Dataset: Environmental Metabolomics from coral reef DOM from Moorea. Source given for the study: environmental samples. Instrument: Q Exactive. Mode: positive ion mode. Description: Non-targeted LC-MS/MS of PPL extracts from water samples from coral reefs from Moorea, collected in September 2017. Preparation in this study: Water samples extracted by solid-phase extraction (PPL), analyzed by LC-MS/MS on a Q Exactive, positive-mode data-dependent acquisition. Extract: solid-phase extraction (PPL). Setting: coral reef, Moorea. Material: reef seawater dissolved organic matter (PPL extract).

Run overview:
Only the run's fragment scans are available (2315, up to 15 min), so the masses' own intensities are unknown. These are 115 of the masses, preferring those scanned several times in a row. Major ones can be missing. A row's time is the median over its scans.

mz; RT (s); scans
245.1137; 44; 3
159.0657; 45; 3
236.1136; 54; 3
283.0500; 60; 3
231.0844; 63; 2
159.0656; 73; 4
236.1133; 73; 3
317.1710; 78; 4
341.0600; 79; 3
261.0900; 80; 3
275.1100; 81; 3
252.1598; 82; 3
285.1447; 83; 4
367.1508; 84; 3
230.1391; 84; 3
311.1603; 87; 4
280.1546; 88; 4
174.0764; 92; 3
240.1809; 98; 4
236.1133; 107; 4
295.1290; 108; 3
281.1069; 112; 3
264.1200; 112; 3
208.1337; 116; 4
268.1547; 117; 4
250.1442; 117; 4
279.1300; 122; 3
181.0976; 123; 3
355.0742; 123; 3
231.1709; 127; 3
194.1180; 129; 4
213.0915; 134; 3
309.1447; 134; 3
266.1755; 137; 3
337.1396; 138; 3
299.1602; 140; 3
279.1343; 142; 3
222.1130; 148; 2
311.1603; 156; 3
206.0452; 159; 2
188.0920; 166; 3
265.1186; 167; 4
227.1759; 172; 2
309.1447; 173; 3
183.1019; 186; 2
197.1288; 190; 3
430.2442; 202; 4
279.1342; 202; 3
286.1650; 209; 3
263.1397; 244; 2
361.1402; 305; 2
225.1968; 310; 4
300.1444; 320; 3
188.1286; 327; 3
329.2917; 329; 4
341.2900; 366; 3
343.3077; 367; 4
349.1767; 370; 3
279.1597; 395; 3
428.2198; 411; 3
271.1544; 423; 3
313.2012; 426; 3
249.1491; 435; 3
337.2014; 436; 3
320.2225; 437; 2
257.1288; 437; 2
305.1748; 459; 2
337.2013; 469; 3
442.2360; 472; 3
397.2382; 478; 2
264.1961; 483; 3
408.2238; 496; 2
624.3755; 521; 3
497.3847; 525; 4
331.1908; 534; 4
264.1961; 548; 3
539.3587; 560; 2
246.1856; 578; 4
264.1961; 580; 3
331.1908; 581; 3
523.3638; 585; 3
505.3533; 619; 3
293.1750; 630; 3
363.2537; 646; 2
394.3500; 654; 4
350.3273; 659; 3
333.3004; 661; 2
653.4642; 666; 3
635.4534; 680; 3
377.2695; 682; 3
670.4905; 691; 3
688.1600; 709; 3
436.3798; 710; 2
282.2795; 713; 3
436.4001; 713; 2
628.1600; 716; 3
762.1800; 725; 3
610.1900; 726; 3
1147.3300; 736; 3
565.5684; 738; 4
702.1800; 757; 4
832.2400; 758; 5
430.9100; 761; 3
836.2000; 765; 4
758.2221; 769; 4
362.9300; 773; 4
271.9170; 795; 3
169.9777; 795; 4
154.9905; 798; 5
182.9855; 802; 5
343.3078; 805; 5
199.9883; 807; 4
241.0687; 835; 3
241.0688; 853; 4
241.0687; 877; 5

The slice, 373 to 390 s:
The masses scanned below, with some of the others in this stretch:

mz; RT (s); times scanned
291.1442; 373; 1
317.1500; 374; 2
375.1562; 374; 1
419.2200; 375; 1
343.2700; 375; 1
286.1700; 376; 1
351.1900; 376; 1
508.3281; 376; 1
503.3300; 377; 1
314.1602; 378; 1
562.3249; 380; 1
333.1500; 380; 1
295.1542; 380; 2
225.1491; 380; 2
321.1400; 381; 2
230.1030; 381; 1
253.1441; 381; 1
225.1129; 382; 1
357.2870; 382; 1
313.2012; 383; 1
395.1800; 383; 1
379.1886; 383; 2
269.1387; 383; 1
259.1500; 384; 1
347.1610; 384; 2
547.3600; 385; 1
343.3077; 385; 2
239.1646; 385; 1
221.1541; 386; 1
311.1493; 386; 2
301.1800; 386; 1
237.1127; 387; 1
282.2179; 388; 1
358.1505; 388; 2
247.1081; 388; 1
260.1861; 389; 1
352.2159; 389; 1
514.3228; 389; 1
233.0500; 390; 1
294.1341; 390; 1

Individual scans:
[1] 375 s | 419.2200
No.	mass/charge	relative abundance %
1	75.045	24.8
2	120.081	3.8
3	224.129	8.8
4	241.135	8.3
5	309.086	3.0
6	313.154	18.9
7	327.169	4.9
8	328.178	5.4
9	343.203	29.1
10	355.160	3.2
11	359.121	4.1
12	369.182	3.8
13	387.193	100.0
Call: Losses from the precursor: CH4O to 387.193. Low-mass fragments fit 75.045 C3H7O2+. No confident formula. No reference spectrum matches.

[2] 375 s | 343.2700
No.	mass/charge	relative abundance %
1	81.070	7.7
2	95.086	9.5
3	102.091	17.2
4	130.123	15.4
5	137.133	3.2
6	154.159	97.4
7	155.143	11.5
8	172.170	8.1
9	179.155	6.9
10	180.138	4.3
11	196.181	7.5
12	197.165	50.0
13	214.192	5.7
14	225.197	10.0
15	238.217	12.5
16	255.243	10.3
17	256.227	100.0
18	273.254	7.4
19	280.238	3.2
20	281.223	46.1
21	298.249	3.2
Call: Low-mass fragments fit 172.170 C10H22NO+, 154.159 C10H20N+, 130.123 C7H16NO+, 102.091 C5H12NO+, 95.086 C7H11+. No confident formula. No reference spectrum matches.

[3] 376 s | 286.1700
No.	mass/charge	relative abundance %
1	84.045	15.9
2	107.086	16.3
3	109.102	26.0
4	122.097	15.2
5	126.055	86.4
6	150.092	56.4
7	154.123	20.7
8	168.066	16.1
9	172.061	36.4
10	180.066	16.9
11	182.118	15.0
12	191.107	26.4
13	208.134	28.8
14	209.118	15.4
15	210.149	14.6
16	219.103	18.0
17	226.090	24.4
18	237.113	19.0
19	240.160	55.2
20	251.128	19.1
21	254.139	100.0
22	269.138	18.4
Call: Low-mass fragments fit 154.123 C9H16NO+, 150.092 C9H12NO+, 109.102 C8H13+, 107.086 C8H11+, 84.045 C4H6NO+. Possible markers: 84.045 (glutamate or glutamine fragment). No confident formula. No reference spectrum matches.

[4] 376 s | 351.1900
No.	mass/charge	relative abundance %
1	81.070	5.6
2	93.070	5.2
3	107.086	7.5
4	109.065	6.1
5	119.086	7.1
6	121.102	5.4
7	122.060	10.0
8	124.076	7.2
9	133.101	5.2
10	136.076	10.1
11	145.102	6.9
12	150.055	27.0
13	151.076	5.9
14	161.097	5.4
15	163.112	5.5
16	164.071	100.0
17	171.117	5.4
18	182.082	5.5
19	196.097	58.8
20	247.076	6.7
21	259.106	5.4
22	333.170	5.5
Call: Low-mass fragments fit 136.076 C8H10NO+, 124.076 C7H10NO+, 122.060 C7H8NO+, 119.086 C9H11+, 107.086 C8H11+. No confident formula. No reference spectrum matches.

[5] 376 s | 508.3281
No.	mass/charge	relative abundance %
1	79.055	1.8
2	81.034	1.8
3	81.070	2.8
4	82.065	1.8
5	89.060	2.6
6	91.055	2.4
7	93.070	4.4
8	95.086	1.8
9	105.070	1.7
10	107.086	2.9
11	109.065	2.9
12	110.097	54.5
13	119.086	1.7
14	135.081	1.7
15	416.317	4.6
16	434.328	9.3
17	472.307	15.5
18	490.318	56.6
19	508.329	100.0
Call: Assigned product ions: 490.318 C28H44NO6+, 472.307 C28H42NO5+, 110.097 C7H12N+. Composition C28H46NO7+; not identified further.

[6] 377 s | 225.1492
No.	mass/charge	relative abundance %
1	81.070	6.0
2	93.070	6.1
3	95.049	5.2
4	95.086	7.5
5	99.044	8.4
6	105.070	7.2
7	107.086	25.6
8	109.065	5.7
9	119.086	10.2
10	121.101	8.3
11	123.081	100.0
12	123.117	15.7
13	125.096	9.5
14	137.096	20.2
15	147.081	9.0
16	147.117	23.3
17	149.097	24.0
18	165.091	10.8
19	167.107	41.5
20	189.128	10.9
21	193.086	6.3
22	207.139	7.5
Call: Peaks explained: 167.107 C10H15O2+, 123.081 C8H11O+, 107.086 C8H11+. Composition C13H21O3+; not identified further.

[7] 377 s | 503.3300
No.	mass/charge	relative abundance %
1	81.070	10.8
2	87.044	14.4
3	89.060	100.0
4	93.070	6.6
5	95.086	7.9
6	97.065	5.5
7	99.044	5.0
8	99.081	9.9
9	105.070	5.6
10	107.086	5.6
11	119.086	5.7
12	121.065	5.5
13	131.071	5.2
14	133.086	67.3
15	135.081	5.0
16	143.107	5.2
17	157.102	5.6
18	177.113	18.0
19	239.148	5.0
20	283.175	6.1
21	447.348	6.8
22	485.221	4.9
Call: Low-mass fragments fit 133.086 C6H13O3+, 99.081 C6H11O+, 89.060 C4H9O2+, 87.044 C4H7O2+, 81.070 C6H9+. Possible markers: 133.086 (polyethylene glycol unit), 89.060 (polyethylene glycol unit). No confident formula. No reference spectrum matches.

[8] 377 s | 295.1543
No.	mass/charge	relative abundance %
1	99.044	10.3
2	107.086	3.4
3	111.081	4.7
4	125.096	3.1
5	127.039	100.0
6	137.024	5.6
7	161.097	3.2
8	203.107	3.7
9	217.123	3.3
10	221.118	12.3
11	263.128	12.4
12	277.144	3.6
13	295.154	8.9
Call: Fragments: 263.128 C15H19O4+, 221.118 C13H17O3+, 127.039 C6H7O3+, 99.044 C5H7O2+. Ion C16H23O5+, likely [M+H]+ of C16H22O5; structure open.

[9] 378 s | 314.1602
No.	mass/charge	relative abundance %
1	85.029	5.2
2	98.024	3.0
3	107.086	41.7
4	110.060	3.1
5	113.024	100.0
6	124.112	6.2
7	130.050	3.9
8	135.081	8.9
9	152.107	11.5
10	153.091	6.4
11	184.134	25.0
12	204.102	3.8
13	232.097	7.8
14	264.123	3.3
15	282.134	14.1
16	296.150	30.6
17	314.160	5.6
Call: Fragments: 296.150 C15H22NO5+, 282.134 C14H20NO5+, 184.134 C10H18NO2+, 152.107 C9H14NO+, 113.024 C5H5O3+, 107.086 C8H11+. Composition C15H24NO6+; not identified further.

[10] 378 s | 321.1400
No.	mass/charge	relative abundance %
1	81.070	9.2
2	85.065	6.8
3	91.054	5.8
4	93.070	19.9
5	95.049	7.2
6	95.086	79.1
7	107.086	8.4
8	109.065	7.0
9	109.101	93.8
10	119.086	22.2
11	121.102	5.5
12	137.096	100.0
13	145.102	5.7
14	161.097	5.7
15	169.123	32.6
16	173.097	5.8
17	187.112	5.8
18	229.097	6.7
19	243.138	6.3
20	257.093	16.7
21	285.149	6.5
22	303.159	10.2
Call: Candidate ion formulas, none certain: C13H26N2O3PS+ 0.85. The first would be C13H25N2O3PS as [M+H]+. If C13H26N2O3PS+: fragments: 119.086 C9H11+, 109.101 C8H13+, 95.086 C7H11+, 93.070 C7H9+. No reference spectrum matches.

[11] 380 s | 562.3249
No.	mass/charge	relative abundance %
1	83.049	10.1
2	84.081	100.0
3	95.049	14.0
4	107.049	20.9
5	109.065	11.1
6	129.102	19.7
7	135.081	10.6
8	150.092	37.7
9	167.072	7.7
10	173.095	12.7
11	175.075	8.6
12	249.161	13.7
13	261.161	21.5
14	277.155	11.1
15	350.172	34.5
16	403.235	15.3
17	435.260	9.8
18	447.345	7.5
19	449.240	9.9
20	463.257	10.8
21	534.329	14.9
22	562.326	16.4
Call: Losses from the precursor: CO to 534.329. Low-mass fragments fit 150.092 C9H12NO+, 129.102 C6H13N2O+, 107.049 C7H7O+, 95.049 C6H7O+, 84.081 C5H10N+. Possible markers: 84.081 (lysine or pipecolate immonium). Candidate ion formulas, none certain: C28H44N5O7+ 0.34. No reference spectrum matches.

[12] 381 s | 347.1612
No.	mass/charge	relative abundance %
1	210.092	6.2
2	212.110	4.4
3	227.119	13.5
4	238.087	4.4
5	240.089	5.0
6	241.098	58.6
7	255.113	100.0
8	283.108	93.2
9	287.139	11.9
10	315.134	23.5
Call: Peaks explained: 283.108 C16H15N2O3+, 255.113 C15H15N2O2+. Ion C18H23N2O5+, likely [M+H]+ of C18H22N2O5; structure open.

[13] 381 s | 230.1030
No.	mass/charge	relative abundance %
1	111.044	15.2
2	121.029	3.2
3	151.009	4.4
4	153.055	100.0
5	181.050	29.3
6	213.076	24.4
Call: Peaks explained: 181.050 C9H9O4+, 153.055 C8H9O3+. Composition C10H16NO5+; not identified further.

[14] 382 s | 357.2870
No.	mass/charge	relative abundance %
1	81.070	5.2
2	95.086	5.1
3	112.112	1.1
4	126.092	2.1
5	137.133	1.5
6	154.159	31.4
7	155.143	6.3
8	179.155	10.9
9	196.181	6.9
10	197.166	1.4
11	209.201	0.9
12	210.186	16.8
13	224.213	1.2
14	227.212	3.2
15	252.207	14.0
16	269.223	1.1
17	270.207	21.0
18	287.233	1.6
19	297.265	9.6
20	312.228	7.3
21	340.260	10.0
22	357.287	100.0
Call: Peaks explained: 270.207 C15H28NO3+, 210.186 C13H24NO+, 154.159 C10H20N+. Tentative composition C18H37N4O3+.

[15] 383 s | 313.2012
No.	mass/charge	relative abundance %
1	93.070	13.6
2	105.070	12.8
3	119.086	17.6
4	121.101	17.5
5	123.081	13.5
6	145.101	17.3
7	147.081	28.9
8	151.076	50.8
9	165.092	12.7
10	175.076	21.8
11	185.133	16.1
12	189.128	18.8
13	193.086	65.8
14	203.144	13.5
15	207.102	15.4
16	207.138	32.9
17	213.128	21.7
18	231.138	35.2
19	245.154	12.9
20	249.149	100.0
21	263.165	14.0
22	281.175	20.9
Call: Losses from the precursor: CH4O to 281.175. Assigned ions: 249.149 C15H21O3+, 231.138 C15H19O2+, 213.128 C15H17O+, 207.138 C13H19O2+, 151.076 C9H11O2+, 147.081 C10H11O+. Ion C17H29O5+, likely [M+H]+ of C17H28O5; structure open.
Possible structures for C17H28O5 [M+H]+ (probability): Arteether, CCOC1OC2OC3(C)CCC4C(C)CCC(C1C)C24OO3, p=11%; methyl 9-(2-methoxy-3,4-dimethyl-5-oxofuran-2-yl)nonanoate, COC(=O)CCCCCCCCC1(OC)OC(=O)C(C)=C1C, p=10%; not listed, p=79%

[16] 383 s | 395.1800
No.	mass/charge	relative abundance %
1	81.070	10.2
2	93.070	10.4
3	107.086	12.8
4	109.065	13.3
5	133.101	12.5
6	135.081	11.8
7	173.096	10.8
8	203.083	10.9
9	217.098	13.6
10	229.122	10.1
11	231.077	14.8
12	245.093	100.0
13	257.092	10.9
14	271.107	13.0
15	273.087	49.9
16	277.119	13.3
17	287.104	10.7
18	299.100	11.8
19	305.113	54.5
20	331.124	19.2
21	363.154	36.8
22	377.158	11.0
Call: Losses from the precursor: CH4O to 363.154. Low-mass fragments fit 135.081 C9H11O+, 133.101 C10H13+, 109.065 C7H9O+, 107.086 C8H11+, 93.070 C7H9+. No confident formula. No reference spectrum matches.

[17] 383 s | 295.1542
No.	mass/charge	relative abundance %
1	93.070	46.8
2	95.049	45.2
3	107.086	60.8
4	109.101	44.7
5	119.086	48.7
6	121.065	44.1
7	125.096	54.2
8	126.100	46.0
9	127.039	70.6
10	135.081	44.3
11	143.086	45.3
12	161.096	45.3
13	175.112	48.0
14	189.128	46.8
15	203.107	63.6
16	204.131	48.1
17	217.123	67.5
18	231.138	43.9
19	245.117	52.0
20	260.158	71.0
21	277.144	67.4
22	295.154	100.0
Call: Losses from the precursor: H2O to 277.144, CH2O2 + H2O to 231.138. Assigned ions: 277.144 C16H21O4+, 217.123 C14H17O2+, 127.039 C6H7O3+. Ion C16H23O5+, likely [M+H]+ of C16H22O5; structure open.

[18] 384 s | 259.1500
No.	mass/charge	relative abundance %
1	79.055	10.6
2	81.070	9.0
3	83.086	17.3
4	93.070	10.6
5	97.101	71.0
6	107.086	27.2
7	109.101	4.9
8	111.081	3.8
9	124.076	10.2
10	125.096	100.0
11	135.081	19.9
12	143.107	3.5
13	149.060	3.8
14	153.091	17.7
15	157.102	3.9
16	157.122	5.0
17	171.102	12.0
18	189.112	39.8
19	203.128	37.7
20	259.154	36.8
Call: Low-mass fragments fit 107.086 C8H11+, 97.101 C7H13+, 93.070 C7H9+, 83.086 C6H11+, 79.055 C6H7+. No confident formula. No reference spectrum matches.

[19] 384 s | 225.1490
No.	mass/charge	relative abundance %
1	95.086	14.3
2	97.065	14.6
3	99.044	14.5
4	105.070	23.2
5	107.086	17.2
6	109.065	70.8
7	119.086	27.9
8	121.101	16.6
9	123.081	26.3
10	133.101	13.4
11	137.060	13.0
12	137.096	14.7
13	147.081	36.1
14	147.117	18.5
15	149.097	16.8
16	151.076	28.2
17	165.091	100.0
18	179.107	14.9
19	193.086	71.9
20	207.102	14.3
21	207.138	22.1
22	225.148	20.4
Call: Losses from the precursor: H2O to 207.138, C2H6O to 179.107. Peaks explained: 165.091 C10H13O2+, 109.065 C7H9O+. Ion C13H21O3+, likely [M+H]+ of C13H20O3; structure open.

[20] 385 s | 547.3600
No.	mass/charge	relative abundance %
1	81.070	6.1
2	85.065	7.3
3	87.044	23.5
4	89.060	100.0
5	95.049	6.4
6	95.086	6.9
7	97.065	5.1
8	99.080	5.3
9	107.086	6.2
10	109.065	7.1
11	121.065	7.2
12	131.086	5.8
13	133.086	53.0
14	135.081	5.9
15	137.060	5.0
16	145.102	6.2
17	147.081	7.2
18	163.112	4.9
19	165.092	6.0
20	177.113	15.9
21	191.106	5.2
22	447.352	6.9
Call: Tentative composition C30H52NaO7+. The call may need more than this one scan.

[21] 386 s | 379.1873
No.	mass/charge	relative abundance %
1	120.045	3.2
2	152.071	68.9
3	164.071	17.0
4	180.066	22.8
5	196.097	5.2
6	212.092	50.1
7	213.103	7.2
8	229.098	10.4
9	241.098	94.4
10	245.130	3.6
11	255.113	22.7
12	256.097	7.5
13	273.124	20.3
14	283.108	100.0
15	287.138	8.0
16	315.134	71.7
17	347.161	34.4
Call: Losses from the precursor: CH4O to 347.161. Low-mass fragments fit 152.071 C8H10NO2+. No confident formula. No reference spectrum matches.

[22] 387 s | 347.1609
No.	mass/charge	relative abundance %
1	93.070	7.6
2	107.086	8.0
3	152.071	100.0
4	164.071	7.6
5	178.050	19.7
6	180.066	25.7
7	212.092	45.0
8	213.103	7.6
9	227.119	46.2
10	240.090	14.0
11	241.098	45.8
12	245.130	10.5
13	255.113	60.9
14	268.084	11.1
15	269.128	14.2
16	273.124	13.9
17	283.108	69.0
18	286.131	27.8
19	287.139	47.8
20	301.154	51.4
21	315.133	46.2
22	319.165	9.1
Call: Likely metal adduct ion.

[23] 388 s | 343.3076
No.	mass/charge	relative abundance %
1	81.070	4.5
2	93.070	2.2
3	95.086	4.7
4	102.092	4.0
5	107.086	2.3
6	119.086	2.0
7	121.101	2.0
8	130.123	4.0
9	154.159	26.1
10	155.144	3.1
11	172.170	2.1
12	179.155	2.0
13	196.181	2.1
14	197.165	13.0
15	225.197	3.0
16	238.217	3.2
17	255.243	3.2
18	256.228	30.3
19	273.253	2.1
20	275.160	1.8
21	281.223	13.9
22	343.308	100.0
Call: Low-mass fragments fit 154.159 C10H20N+, 130.123 C7H16NO+, 102.092 C5H12NO+, 95.086 C7H11+, 81.070 C6H9+. Candidate ion formulas, none certain: C18H39N4O2+ 0.35. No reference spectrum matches.

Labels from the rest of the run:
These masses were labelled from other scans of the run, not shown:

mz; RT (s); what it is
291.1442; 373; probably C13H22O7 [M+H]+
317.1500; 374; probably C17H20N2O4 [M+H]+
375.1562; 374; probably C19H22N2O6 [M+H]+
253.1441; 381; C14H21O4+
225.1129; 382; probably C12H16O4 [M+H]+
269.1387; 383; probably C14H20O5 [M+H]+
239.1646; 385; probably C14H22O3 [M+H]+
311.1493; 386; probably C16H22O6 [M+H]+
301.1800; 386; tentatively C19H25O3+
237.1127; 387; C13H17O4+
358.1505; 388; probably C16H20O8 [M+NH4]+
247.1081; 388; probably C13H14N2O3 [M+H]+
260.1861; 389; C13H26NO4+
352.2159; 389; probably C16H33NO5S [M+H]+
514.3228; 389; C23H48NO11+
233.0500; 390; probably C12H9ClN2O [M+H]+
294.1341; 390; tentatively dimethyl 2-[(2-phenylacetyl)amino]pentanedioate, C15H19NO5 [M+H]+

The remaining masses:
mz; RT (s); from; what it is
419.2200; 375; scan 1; unlabelled
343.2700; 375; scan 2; unlabelled
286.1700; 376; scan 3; unlabelled
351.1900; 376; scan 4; unlabelled
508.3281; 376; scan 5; C28H46NO7+
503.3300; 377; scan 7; unlabelled
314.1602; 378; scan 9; C15H24NO6+
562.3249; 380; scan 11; unlabelled
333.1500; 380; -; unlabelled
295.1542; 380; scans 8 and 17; probably C16H22O5 [M+H]+
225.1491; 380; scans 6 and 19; probably C13H20O3 [M+H]+
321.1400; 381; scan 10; unlabelled
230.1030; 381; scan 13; C10H16NO5+
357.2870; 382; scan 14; tentatively C18H37N4O3+
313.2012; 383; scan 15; probably C17H28O5 [M+H]+
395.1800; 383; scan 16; unlabelled
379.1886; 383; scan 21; unlabelled
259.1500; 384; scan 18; unlabelled
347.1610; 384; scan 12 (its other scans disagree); probably C18H22N2O5 [M+H]+
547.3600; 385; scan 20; tentatively C30H52NaO7+
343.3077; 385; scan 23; unlabelled
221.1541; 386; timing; probably [M+H-H2O]+ of the molecule that gives 239.1646 (C14H22O3)
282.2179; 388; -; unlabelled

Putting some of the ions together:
- At 385 s, 2 masses probably come from one molecule, C14H22O3: 239.1646 [M+H]+ and 221.1541 [M+H-H2O]+.